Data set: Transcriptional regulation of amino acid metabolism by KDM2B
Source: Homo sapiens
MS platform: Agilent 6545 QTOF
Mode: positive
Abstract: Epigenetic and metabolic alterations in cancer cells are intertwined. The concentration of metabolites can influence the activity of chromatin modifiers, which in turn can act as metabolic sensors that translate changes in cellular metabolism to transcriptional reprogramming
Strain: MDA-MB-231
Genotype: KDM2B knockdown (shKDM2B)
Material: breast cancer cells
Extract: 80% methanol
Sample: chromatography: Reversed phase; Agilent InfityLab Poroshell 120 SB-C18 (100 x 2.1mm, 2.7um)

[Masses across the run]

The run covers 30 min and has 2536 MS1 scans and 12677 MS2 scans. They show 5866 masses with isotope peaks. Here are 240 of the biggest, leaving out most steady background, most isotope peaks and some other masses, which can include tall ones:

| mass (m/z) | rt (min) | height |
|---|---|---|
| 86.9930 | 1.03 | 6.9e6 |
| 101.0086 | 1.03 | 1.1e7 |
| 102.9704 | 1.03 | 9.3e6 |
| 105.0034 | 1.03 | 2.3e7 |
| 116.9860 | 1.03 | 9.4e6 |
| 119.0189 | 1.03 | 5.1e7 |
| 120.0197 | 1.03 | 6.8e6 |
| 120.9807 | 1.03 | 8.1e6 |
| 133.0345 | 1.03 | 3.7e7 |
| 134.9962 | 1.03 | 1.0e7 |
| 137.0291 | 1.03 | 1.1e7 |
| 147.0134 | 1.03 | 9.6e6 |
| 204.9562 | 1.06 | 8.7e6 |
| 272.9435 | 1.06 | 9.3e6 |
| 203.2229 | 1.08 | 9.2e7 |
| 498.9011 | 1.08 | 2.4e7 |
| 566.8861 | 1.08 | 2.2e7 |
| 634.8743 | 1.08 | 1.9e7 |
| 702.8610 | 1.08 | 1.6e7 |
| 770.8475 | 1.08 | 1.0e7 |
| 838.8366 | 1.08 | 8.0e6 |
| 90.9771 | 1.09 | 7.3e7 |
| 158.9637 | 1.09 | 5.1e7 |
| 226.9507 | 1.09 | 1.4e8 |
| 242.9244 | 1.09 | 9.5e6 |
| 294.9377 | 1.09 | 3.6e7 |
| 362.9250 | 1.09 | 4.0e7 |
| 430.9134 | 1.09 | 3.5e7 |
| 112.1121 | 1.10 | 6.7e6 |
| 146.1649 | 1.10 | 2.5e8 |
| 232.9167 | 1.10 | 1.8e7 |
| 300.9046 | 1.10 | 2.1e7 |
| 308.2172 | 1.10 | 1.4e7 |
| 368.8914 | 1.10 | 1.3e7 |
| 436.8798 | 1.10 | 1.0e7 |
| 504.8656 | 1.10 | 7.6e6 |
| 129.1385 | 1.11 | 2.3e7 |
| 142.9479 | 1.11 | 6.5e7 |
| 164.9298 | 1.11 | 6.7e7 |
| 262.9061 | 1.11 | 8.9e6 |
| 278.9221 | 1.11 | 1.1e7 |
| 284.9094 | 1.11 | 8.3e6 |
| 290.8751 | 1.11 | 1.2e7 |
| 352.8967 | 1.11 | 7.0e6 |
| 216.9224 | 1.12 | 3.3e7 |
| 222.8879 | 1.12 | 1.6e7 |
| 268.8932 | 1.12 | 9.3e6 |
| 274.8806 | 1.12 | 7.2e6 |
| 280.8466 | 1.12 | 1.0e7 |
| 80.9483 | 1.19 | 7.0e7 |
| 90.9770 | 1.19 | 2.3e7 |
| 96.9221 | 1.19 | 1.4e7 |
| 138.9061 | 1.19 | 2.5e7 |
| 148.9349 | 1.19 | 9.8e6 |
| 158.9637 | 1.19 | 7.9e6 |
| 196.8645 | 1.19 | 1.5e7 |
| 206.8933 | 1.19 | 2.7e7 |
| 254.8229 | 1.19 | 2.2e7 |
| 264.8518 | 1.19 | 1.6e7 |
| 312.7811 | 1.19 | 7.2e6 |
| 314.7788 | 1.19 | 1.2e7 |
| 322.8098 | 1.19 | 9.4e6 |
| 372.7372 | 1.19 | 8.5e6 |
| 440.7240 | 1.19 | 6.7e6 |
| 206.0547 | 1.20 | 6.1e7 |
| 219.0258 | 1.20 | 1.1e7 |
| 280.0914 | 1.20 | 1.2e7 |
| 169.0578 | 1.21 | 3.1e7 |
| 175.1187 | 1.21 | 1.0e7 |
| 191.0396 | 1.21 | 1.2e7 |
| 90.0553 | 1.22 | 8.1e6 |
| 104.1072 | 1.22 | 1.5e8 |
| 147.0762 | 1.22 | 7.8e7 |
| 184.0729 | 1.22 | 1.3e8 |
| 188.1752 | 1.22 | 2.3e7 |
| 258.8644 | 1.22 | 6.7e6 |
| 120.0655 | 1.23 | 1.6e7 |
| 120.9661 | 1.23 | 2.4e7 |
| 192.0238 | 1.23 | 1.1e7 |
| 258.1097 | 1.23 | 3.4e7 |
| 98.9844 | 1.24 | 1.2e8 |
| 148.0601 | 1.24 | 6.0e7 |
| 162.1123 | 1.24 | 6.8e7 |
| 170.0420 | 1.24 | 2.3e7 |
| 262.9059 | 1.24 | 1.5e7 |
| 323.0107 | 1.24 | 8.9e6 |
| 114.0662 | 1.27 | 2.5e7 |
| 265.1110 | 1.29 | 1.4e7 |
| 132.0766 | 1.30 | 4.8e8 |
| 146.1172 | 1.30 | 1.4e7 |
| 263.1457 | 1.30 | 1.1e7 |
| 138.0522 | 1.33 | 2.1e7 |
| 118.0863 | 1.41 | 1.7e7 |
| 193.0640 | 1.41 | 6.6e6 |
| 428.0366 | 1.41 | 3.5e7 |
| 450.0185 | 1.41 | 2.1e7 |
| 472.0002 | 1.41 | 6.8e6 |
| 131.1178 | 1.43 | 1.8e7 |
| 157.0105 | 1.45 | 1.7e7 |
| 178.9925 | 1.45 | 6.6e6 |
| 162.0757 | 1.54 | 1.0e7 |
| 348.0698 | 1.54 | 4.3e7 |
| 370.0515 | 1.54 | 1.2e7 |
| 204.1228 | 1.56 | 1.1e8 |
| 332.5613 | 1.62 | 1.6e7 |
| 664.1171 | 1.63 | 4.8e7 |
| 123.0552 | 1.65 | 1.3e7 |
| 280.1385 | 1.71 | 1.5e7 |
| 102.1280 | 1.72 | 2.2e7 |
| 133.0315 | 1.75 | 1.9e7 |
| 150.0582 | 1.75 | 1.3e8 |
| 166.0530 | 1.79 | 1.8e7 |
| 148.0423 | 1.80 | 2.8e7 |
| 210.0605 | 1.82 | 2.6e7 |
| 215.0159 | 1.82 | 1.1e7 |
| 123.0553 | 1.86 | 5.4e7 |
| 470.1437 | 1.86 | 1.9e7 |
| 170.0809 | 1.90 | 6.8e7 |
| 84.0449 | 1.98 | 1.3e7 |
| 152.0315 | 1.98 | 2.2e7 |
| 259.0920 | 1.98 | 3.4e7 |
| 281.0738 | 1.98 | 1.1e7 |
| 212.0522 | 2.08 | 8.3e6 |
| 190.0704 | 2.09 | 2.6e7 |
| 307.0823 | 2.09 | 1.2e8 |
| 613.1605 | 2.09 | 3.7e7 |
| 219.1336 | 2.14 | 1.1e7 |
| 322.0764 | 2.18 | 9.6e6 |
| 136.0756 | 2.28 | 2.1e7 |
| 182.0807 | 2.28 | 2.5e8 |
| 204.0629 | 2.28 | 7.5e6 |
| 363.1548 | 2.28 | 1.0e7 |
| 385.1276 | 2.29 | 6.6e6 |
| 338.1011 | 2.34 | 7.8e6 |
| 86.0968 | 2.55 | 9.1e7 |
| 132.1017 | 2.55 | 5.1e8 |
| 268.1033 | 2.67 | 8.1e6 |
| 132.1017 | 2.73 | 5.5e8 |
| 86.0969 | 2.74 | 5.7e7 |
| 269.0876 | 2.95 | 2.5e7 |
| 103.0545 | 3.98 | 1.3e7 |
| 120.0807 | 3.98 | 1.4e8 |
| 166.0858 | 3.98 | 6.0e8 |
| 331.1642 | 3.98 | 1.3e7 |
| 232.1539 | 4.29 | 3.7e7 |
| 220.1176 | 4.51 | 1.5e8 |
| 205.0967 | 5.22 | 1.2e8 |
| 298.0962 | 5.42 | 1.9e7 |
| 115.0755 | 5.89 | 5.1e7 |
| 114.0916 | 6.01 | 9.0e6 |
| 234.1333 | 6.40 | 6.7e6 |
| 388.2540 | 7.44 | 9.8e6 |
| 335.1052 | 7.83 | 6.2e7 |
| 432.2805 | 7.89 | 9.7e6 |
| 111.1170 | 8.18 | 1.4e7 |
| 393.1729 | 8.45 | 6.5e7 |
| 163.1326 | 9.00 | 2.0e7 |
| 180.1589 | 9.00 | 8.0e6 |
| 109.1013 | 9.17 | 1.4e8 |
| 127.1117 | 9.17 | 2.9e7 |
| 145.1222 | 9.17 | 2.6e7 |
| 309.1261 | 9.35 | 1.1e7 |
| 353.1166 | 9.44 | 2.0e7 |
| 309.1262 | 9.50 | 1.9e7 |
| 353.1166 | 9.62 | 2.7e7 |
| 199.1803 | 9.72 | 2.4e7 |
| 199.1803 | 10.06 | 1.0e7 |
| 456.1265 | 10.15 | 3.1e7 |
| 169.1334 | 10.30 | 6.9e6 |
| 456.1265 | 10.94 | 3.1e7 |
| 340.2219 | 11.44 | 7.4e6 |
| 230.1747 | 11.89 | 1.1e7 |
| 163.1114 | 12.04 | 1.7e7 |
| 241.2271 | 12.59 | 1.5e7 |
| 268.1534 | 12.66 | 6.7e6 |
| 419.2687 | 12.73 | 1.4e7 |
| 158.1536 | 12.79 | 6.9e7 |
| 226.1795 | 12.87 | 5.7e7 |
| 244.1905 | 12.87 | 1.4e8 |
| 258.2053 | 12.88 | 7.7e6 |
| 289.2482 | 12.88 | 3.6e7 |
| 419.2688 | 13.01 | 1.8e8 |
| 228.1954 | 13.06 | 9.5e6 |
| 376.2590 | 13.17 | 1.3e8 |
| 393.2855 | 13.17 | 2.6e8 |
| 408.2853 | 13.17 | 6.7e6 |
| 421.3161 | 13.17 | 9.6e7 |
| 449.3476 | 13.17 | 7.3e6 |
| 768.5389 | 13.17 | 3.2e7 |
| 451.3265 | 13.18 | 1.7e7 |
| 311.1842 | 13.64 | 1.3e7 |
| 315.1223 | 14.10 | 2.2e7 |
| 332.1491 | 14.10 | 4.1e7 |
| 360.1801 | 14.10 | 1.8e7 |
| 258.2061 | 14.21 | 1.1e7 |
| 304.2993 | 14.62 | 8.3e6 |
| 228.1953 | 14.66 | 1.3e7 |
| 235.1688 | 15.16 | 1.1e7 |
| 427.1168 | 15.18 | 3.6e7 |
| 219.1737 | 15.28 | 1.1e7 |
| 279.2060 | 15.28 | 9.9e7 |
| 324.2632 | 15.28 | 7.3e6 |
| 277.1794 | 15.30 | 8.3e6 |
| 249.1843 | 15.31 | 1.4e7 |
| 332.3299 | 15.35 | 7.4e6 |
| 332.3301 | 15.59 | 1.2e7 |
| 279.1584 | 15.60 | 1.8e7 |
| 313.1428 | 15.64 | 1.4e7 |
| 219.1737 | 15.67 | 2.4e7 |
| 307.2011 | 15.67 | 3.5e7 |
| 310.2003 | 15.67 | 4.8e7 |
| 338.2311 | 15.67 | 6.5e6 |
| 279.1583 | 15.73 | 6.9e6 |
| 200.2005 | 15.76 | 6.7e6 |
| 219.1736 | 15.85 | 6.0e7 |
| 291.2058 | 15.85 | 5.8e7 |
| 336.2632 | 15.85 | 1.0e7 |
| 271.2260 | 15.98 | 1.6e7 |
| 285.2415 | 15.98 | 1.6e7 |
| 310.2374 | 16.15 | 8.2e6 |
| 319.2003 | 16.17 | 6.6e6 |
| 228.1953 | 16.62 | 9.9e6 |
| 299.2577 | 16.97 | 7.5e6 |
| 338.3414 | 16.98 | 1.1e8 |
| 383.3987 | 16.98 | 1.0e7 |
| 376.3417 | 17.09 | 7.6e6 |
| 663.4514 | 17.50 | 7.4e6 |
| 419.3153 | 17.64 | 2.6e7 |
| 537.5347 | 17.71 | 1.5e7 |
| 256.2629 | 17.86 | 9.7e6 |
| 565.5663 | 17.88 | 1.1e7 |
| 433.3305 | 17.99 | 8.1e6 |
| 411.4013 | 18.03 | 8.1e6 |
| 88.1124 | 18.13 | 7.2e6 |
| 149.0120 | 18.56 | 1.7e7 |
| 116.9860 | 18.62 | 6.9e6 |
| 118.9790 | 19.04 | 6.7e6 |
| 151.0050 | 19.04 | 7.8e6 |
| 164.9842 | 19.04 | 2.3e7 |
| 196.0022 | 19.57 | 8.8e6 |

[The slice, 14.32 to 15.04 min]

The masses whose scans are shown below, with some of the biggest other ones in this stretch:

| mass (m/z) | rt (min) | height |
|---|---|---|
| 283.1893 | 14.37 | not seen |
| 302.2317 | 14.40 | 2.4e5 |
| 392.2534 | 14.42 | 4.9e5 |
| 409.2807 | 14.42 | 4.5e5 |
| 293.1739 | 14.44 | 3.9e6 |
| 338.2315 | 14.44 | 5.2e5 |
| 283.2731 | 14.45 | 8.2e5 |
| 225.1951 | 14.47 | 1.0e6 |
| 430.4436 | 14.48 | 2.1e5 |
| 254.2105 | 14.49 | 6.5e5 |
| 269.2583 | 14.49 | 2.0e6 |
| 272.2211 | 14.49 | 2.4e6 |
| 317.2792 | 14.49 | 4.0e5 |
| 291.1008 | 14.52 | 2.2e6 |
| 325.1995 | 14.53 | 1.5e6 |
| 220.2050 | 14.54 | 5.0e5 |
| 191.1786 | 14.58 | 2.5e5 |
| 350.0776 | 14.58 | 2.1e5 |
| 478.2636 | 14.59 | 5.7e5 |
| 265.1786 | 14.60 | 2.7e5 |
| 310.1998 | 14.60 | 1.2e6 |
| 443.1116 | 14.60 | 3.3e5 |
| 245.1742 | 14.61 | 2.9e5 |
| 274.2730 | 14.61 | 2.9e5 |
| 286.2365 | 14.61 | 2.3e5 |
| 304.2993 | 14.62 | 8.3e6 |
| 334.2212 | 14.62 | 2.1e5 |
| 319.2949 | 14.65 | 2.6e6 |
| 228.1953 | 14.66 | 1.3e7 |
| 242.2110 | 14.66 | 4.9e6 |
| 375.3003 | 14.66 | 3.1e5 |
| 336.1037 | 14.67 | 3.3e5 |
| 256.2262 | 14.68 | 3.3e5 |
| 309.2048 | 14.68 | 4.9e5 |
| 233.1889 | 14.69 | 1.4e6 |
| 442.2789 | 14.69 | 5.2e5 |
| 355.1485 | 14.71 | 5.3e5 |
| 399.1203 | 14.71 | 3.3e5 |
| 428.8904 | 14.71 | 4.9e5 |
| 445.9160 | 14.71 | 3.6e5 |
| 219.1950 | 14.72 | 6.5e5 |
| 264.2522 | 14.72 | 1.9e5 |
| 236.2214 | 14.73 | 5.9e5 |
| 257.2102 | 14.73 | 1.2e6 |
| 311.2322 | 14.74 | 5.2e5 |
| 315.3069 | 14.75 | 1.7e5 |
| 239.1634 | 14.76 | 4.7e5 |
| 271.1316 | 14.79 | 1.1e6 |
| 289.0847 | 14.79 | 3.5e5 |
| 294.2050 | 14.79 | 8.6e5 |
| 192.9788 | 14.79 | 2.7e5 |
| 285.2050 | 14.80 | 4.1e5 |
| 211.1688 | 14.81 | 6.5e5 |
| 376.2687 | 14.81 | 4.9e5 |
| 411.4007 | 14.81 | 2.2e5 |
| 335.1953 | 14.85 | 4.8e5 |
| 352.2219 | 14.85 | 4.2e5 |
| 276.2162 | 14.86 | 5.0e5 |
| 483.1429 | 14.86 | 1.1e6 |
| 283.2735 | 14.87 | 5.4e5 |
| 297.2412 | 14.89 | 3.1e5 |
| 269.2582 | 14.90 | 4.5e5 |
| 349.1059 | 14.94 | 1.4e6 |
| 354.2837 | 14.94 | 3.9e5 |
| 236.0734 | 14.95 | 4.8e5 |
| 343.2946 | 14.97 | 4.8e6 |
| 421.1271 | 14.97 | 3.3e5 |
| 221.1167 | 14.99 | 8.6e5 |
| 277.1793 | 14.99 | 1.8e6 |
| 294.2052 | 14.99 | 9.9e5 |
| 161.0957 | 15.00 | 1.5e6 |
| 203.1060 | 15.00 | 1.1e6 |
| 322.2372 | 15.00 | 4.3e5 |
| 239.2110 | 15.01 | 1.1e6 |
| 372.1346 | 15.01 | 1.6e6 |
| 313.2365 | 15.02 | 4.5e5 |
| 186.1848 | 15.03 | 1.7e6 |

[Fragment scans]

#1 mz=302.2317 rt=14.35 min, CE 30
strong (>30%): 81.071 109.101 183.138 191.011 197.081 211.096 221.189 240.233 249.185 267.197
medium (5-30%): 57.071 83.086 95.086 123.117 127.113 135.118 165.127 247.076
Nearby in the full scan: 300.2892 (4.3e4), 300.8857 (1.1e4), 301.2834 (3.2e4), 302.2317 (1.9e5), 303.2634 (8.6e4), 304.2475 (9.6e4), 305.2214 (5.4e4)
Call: The ion is C16H32NO4+. Estimated probability 0.96.
Annotated peaks: 57.071 C4H9+ | 81.071 C6H9+ | 83.086 C6H11+ | 95.086 C7H11+ | 109.101 C8H13+ | 123.117 C9H15+ | 127.113 C8H15O+ | 135.118 C10H15+ | 165.127 C11H17O+ | 183.138 C11H19O2+ | 240.233 C15H30NO+ | 249.185 C16H25O2+ | 267.197 C16H27O3+

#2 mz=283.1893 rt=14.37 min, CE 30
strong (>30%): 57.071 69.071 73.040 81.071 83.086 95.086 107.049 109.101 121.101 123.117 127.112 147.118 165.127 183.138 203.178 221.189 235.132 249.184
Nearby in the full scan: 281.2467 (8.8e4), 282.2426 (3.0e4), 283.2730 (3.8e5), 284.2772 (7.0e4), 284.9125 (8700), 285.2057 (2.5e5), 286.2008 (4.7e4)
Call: Best ion formula, uncertain: C16H27O4+. Estimated probability 0.61.
Annotated peaks: 57.071 C4H9+ | 69.071 C5H9+ | 81.071 C6H9+ | 83.086 C6H11+ | 95.086 C7H11+ | 107.049 C7H7O+ | 109.101 C8H13+ | 121.101 C9H13+ | 123.117 C9H15+ | 127.112 C8H15O+ | 147.118 C11H15+ | 165.127 C11H17O+ | 183.138 C11H19O2+

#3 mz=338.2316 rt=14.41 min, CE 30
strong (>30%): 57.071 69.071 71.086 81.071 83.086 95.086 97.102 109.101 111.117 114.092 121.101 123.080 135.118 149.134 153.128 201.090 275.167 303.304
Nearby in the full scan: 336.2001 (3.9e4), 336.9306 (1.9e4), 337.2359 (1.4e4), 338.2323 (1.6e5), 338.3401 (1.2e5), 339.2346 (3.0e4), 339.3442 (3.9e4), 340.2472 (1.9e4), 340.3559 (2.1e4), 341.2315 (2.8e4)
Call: The ion is C19H32NO4+. Estimated probability 0.99.
Annotated peaks: 57.071 C4H9+ | 69.071 C5H9+ | 71.086 C5H11+ | 81.071 C6H9+ | 83.086 C6H11+ | 95.086 C7H11+ | 97.102 C7H13+ | 109.101 C8H13+ | 111.117 C8H15+ | 121.101 C9H13+ | 123.080 C8H11O+ | 135.118 C10H15+ | 149.134 C11H17+ | 153.128 C10H17O+

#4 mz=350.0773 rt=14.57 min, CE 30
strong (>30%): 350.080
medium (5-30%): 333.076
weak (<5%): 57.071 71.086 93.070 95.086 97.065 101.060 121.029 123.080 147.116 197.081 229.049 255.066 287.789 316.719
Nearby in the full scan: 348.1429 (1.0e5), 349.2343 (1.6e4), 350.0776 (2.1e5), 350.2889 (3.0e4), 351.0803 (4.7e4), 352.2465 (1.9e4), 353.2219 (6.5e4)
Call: By mass alone: 101.060 C5H9O2+, 95.086 C7H11+, 93.070 C7H9+, 71.086 C5H11+, 57.071 C4H9+.

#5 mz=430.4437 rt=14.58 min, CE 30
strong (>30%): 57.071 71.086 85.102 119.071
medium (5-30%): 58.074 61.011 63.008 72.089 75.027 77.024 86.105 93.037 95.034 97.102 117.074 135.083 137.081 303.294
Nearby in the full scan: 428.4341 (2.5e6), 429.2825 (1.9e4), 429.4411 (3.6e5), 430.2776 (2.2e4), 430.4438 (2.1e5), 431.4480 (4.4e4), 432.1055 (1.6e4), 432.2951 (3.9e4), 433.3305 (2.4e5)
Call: By mass alone: 137.081 C5H13O4+, 119.071 C5H11O3+, 97.102 C7H13+, 85.102 C6H13+, 77.024 C2H5O3+, 71.086 C5H11+.

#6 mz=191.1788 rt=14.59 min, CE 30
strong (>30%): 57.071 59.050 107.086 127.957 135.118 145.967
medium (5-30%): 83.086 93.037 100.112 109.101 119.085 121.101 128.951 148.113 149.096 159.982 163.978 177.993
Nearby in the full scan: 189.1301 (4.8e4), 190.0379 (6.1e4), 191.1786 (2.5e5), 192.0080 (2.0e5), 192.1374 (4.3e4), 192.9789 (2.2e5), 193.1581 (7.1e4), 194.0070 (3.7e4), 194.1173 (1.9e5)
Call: Best ion formula, uncertain: C14H23+.

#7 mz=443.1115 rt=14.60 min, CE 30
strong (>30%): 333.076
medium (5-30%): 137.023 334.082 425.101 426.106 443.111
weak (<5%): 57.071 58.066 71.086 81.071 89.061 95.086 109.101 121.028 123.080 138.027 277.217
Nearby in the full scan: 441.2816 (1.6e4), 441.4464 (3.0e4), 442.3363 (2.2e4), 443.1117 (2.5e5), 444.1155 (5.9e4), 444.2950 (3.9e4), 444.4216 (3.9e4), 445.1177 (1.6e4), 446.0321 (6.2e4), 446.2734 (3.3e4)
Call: Ranked ion formulas (unconfirmed): C18H23N2O9S+, score 0.23.

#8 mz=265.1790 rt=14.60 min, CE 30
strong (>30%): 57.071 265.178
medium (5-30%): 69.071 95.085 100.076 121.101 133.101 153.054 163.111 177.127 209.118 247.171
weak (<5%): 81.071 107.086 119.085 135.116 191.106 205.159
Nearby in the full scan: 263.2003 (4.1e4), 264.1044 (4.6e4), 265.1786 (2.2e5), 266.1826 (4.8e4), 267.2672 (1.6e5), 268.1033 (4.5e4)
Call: Losses from the precursor: C4H8 to 209.118, C2H4O2 to 205.159. By mass alone: 133.101 C10H13+, 121.101 C9H13+, 107.086 C8H11+, 100.076 C5H10NO+, 95.085 C7H11+, 81.071 C6H9+, 57.071 C4H9+.

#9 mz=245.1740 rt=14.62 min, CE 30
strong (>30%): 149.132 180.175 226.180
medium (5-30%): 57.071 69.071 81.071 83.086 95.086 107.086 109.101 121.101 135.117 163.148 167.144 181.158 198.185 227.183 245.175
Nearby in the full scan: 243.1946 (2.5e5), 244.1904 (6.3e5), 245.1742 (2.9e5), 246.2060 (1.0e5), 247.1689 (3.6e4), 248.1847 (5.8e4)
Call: Likely formula C13H24O4 ([M+H]+, ion C13H25O4+).

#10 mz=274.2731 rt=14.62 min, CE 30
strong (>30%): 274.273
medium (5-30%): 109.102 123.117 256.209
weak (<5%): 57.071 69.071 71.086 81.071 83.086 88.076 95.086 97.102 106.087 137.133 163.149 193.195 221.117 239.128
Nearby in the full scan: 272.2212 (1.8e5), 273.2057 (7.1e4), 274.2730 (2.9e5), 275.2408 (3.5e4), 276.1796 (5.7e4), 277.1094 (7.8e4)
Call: By mass alone: 106.087 C4H12NO2+, 88.076 C4H10NO+, 71.086 C5H11+, 69.071 C5H9+.

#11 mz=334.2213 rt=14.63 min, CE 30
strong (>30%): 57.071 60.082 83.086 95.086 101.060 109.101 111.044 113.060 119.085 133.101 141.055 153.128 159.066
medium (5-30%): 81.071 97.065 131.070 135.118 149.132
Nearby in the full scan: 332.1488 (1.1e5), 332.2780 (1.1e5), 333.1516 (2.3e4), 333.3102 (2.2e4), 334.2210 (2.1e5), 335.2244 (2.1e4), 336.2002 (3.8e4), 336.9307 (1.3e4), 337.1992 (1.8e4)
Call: The ion is C16H32NO6+. Estimated probability 0.93.
Annotated peaks: 57.071 C4H9+ | 81.071 C6H9+ | 83.086 C6H11+ | 95.086 C7H11+ | 97.065 C6H9O+ | 101.060 C5H9O2+ | 109.101 C8H13+ | 111.044 C6H7O2+ | 113.060 C6H9O2+ | 119.085 C9H11+ | 133.101 C10H13+ | 135.118 C10H15+ | 141.055 C7H9O3+ | 149.132 C11H17+ | 153.128 C10H17O+ | 159.066 C7H11O4+

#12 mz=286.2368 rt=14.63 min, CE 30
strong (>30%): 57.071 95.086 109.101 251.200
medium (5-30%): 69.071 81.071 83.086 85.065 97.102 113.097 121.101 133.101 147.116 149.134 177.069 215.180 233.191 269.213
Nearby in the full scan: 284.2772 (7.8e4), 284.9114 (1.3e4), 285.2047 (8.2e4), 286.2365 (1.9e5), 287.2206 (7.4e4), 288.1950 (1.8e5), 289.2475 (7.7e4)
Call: Likely formula C16H28O3 ([M+NH4]+, ion C16H32NO3+). Estimated probability 0.83.
Annotated peaks: 57.071 C4H9+ | 69.071 C5H9+ | 81.071 C6H9+ | 83.086 C6H11+ | 85.065 C5H9O+ | 95.086 C7H11+ | 97.102 C7H13+ | 109.101 C8H13+ | 113.097 C7H13O+ | 121.101 C9H13+ | 133.101 C10H13+ | 149.134 C11H17+ | 215.180 C16H23+ | 233.191 C16H25O+ | 269.213 C16H29O3+

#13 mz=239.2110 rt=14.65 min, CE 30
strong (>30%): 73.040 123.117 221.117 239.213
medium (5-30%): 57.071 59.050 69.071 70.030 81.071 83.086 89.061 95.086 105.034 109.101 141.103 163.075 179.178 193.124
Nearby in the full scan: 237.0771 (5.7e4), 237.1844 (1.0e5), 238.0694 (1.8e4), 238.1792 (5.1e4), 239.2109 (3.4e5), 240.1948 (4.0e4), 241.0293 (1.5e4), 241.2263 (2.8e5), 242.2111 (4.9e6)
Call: By mass alone: 141.103 C7H13N2O+, 109.101 C8H13+, 95.086 C7H11+, 83.086 C6H11+, 81.071 C6H9+, 73.040 C2H5N2O+, 69.071 C5H9+.

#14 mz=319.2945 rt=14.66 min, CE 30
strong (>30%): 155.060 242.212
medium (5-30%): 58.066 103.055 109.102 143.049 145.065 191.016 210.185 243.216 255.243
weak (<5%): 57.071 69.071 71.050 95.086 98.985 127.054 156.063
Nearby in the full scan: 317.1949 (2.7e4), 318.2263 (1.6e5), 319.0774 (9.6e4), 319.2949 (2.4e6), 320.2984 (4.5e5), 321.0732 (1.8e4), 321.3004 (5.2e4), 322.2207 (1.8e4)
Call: By mass alone: 109.102 C8H13+, 103.055 C8H7+.

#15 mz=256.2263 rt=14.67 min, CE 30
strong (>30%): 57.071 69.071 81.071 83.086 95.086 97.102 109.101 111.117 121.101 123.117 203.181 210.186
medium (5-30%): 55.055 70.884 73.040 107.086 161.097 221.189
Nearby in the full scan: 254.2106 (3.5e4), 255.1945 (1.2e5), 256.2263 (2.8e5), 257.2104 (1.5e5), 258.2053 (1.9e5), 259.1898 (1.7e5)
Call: The ion is C15H30NO2+. Estimated probability 1.00.
Annotated peaks: 55.055 C4H7+ | 57.071 C4H9+ | 69.071 C5H9+ | 81.071 C6H9+ | 83.086 C6H11+ | 95.086 C7H11+ | 97.102 C7H13+ | 107.086 C8H11+ | 109.101 C8H13+ | 111.117 C8H15+ | 121.101 C9H13+ | 123.117 C9H15+ | 203.181 C15H23+ | 210.186 C13H24NO+

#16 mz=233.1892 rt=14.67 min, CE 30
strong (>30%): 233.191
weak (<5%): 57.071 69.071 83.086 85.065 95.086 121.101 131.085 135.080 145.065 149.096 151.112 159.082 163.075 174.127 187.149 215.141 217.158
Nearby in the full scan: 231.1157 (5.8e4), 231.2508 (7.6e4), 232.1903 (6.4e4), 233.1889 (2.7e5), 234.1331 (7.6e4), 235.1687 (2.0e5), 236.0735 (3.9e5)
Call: Best ion formula, uncertain: C16H25O+. Estimated probability 0.75.
Annotated peaks: 57.071 C4H9+ | 69.071 C5H9+ | 83.086 C6H11+ | 85.065 C5H9O+ | 95.086 C7H11+ | 121.101 C9H13+ | 131.085 C10H11+ | 135.080 C9H11O+ | 149.096 C10H13O+ | 151.112 C10H15O+ | 187.149 C14H19+ | 233.191 precursor

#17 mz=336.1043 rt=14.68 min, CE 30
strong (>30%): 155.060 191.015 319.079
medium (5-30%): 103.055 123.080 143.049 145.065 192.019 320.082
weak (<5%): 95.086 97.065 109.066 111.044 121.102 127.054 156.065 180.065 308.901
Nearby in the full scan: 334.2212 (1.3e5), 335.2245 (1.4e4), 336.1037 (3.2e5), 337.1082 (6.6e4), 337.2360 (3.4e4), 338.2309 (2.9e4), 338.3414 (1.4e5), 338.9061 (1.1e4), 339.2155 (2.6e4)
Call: Likely formula C20H14O2S ([M+NH4]+, ion C20H18NO2S+).

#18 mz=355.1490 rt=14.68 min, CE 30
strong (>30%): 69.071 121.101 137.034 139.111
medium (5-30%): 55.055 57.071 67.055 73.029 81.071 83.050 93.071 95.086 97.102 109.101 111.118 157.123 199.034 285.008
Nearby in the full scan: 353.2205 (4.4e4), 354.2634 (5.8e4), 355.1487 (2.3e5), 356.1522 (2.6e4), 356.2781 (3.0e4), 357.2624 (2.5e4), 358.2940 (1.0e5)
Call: By mass alone: 157.123 C9H17O2+, 121.101 C9H13+, 111.118 C8H15+, 109.101 C8H13+, 97.102 C7H13+, 95.086 C7H11+, 93.071 C7H9+, 83.050 C5H7O+, 81.071 C6H9+, 73.029 C3H5O2+, 69.071 C5H9+.

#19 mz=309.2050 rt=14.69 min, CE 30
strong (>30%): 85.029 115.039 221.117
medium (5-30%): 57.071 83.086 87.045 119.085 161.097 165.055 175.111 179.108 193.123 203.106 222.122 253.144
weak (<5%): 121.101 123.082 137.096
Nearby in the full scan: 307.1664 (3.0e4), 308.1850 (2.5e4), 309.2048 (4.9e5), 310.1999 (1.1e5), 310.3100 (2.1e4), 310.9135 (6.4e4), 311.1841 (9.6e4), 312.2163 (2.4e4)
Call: Likely formula C18H28O4 ([M+H]+, ion C18H29O4+). Estimated probability 0.82.
Annotated peaks: 57.071 C4H9+ | 83.086 C6H11+ | 85.029 C4H5O2+ | 87.045 C4H7O2+ | 115.039 C5H7O3+ | 119.085 C9H11+ | 121.101 C9H13+ | 123.082 C8H11O+ | 137.096 C9H13O+ | 161.097 C11H13O+ | 165.055 C9H9O3+ | 193.123 C12H17O2+ | 253.144 C14H21O4+

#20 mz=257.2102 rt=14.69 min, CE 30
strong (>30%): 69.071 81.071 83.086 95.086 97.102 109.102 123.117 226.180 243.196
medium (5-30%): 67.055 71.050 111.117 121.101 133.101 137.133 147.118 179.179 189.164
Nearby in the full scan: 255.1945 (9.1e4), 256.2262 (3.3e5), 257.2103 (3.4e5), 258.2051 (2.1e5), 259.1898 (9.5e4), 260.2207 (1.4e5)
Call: Likely formula C15H28O3 ([M+H]+, ion C15H29O3+). Estimated probability 0.96.
Annotated peaks: 67.055 C5H7+ | 69.071 C5H9+ | 71.050 C4H7O+ | 81.071 C6H9+ | 83.086 C6H11+ | 95.086 C7H11+ | 97.102 C7H13+ | 109.102 C8H13+ | 111.117 C8H15+ | 121.101 C9H13+ | 123.117 C9H15+ | 133.101 C10H13+ | 137.133 C10H17+ | 189.164 C14H21+ | 243.196 C14H27O3+
Possible structures for C15H28O3 [M+H]+ (probability): methyl 12-oxotetradecanoate, CCC(=O)CCCCCCCCCCC(=O)OC 0.15 | none of these 0.85

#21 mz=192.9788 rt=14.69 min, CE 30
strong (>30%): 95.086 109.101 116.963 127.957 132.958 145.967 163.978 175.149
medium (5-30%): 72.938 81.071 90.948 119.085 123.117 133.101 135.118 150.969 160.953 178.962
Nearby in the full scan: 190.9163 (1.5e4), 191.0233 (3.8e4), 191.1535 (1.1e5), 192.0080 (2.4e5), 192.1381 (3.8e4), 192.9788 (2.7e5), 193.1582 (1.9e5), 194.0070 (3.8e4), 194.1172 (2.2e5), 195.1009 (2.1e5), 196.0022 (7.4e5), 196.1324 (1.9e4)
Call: Likely inorganic or metal-containing ion. Estimated probability 0.80.

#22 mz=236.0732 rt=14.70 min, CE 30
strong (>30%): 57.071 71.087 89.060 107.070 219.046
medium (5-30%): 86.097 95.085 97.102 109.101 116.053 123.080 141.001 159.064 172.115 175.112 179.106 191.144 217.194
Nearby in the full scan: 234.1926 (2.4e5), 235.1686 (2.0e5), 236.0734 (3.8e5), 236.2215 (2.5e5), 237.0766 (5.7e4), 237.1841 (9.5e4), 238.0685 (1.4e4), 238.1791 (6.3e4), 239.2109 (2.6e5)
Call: Best ion formula, uncertain: C12H14NO2S+.

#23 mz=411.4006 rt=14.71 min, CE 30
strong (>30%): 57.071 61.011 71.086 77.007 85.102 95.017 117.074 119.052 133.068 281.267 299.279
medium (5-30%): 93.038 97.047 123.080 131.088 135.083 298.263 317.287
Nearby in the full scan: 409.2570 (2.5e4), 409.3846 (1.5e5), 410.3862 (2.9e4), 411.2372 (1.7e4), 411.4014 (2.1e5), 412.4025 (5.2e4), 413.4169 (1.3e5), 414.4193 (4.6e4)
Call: By mass alone: 85.102 C6H13+, 71.086 C5H11+.

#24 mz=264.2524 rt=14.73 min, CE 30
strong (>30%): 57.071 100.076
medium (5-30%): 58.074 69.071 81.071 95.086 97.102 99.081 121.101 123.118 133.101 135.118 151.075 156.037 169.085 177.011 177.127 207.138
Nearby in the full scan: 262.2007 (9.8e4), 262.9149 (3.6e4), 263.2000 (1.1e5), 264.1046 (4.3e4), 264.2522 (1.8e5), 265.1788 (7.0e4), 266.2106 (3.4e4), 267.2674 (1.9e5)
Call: Unassigned.

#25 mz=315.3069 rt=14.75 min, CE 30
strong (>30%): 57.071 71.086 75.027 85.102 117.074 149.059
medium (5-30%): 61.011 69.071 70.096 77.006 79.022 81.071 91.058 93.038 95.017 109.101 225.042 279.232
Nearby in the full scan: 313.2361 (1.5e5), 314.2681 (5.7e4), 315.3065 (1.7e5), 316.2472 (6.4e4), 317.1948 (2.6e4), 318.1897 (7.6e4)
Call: By mass alone: 109.101 C8H13+, 85.102 C6H13+, 81.071 C6H9+, 71.086 C5H11+, 69.071 C5H9+.

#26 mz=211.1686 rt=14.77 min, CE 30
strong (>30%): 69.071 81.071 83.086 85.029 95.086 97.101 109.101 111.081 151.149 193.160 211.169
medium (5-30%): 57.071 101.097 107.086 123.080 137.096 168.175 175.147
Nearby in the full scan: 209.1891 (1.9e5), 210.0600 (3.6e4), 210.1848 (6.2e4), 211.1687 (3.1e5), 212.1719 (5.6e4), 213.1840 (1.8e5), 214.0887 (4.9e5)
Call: The ion is C13H23O2+. Estimated probability 0.98.
Annotated peaks: 57.071 C4H9+ | 69.071 C5H9+ | 81.071 C6H9+ | 83.086 C6H11+ | 85.029 C4H5O2+ | 95.086 C7H11+ | 97.101 C7H13+ | 101.097 C6H13O+ | 107.086 C8H11+ | 109.101 C8H13+ | 111.081 C7H11O+ | 123.080 C8H11O+ | 137.096 C9H13O+ | 151.149 C11H19+ | 193.160 C13H21O+ | 211.169 precursor

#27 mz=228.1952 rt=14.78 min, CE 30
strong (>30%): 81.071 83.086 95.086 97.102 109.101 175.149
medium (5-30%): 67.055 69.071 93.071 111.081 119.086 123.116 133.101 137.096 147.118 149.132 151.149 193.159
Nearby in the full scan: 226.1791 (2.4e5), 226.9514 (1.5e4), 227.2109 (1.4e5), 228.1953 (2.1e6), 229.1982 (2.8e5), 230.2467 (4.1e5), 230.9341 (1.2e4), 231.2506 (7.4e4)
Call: The ion is C13H26NO2+. Estimated probability 1.00. Class: Fatty Acyls.
Annotated peaks: 67.055 C5H7+ | 69.071 C5H9+ | 81.071 C6H9+ | 83.086 C6H11+ | 93.071 C7H9+ | 95.086 C7H11+ | 97.102 C7H13+ | 109.101 C8H13+ | 111.081 C7H11O+ | 119.086 C9H11+ | 123.116 C9H15+ | 133.101 C10H13+ | 147.118 C11H15+ | 151.149 C11H19+ | 175.149 C13H19+ | 193.159 C13H21O+

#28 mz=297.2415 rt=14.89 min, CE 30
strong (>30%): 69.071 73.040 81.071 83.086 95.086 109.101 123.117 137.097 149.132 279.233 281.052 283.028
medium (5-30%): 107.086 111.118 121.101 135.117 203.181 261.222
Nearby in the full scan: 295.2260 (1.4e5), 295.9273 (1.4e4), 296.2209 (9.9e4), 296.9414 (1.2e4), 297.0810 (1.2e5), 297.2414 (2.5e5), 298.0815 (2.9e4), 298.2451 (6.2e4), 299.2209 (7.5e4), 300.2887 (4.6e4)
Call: The ion is C18H33O3+. Estimated probability 1.00.
Annotated peaks: 69.071 C5H9+ | 81.071 C6H9+ | 83.086 C6H11+ | 95.086 C7H11+ | 107.086 C8H11+ | 109.101 C8H13+ | 111.118 C8H15+ | 121.101 C9H13+ | 123.117 C9H15+ | 135.117 C10H15+ | 137.097 C9H13O+ | 203.181 C15H23+ | 261.222 C18H29O+ | 279.233 C18H31O2+

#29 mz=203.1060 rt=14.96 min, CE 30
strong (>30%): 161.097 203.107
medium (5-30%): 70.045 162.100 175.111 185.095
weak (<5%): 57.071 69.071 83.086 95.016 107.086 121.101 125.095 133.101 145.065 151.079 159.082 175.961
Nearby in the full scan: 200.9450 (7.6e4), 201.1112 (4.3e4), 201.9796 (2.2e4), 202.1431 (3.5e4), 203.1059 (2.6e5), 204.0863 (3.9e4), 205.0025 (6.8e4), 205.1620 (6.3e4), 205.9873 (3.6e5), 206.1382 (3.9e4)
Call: The ion is C13H15O2+. Estimated probability 0.98.
Annotated peaks: 161.097 C11H13O+ | 175.111 C12H15O+ | 203.107 precursor

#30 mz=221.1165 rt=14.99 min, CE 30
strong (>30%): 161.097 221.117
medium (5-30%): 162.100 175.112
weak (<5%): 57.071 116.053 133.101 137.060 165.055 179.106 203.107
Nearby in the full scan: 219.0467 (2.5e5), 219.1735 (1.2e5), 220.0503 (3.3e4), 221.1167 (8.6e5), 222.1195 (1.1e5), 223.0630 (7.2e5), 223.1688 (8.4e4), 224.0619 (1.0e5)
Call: The ion is C13H17O3+. Estimated probability 1.00.
Annotated peaks: 161.097 C11H13O+ | 175.112 C12H15O+ | 221.117 precursor

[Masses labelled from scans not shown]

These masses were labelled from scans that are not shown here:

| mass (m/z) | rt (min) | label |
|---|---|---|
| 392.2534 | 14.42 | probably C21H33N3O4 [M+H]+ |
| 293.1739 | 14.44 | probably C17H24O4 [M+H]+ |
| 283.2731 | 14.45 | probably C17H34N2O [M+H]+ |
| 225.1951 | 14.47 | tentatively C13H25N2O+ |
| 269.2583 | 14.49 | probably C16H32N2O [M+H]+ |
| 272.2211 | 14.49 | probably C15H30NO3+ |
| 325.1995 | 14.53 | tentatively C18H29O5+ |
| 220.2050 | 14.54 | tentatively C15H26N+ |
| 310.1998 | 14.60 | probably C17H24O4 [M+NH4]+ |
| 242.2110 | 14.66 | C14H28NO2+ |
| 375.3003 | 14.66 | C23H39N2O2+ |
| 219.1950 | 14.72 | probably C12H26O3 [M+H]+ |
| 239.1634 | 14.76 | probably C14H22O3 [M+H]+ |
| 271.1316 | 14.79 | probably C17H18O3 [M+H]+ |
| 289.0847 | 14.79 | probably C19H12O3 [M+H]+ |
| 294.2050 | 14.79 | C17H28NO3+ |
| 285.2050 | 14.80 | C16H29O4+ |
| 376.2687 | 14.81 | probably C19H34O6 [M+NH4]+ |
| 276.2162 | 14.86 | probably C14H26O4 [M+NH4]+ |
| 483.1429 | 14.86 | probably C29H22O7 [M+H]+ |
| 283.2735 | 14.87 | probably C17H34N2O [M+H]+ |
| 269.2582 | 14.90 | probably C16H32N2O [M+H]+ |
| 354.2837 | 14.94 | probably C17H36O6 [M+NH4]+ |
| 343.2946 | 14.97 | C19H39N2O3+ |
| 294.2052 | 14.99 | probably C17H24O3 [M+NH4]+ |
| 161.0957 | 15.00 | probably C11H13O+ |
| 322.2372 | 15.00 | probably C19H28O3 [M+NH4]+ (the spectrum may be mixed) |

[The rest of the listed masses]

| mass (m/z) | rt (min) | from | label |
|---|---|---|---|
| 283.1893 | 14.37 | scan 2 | tentatively C16H27O4+ (not in the survey scan, so doubtful) |
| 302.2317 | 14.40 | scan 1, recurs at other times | C16H32NO4+ (perhaps background, or a peak's tail) |
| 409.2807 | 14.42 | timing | probably [M+NH4]+ of the molecule that gives 392.2534 (C21H33N3O4) |
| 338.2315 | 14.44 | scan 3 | C19H32NO4+ |
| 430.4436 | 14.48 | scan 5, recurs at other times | not assigned (perhaps background, or a peak's tail) |
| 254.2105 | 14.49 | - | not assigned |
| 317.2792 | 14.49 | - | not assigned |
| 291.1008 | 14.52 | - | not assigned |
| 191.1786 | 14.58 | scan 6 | tentatively C14H23+ |
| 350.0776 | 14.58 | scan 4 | not assigned |
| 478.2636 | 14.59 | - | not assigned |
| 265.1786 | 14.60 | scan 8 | not assigned |
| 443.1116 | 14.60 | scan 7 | not assigned |
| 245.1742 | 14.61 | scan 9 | probably C13H24O4 [M+H]+ |
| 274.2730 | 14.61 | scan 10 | not assigned |
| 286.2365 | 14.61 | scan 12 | probably C16H28O3 [M+NH4]+ |
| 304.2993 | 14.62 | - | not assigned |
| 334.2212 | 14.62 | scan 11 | C16H32NO6+ |
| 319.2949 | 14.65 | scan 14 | not assigned |
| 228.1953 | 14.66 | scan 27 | C13H26NO2+ |
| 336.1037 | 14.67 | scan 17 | probably C20H14O2S [M+NH4]+ |
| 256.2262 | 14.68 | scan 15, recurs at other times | C15H30NO2+ (perhaps background, or a peak's tail) |
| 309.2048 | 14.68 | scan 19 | probably C18H28O4 [M+H]+ |
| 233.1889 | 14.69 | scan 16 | tentatively C16H25O+ |
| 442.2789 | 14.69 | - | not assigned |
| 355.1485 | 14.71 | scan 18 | not assigned |
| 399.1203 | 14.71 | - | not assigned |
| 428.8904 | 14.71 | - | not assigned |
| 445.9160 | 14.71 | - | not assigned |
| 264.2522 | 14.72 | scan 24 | not assigned |
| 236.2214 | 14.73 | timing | probably [M+NH4]+ of the molecule that gives 219.1950 (C12H26O3) |
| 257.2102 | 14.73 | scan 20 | probably C15H28O3 [M+H]+ |
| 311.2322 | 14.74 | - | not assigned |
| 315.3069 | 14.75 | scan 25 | not assigned |
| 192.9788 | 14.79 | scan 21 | probably an inorganic or metal-containing ion |
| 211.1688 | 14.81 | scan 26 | C13H23O2+ |
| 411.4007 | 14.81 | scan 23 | not assigned |
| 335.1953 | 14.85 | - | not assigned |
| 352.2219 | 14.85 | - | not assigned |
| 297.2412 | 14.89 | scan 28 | C18H33O3+ |
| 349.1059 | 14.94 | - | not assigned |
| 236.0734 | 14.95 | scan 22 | tentatively C12H14NO2S+ |
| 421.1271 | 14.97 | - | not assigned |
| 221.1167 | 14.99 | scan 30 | C13H17O3+ |
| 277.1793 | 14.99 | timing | probably [M+H]+ of the molecule that gives 294.2052 (C17H24O3) |
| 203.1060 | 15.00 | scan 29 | C13H15O2+ |
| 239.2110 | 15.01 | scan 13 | not assigned |
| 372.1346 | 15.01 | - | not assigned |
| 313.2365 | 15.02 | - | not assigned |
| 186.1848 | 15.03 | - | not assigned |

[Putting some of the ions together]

- At 14.42 min, 2 masses probably come from one molecule, C21H33N3O4: 392.2534 [M+H]+ and 409.2807 [M+NH4]+.
- At 14.72 min, 2 masses probably come from one molecule, C12H26O3: 219.1950 [M+H]+ and 236.2214 [M+NH4]+.
- At 14.99 min, 2 masses probably come from one molecule, C17H24O3: 294.2052 [M+NH4]+ and 277.1793 [M+H]+.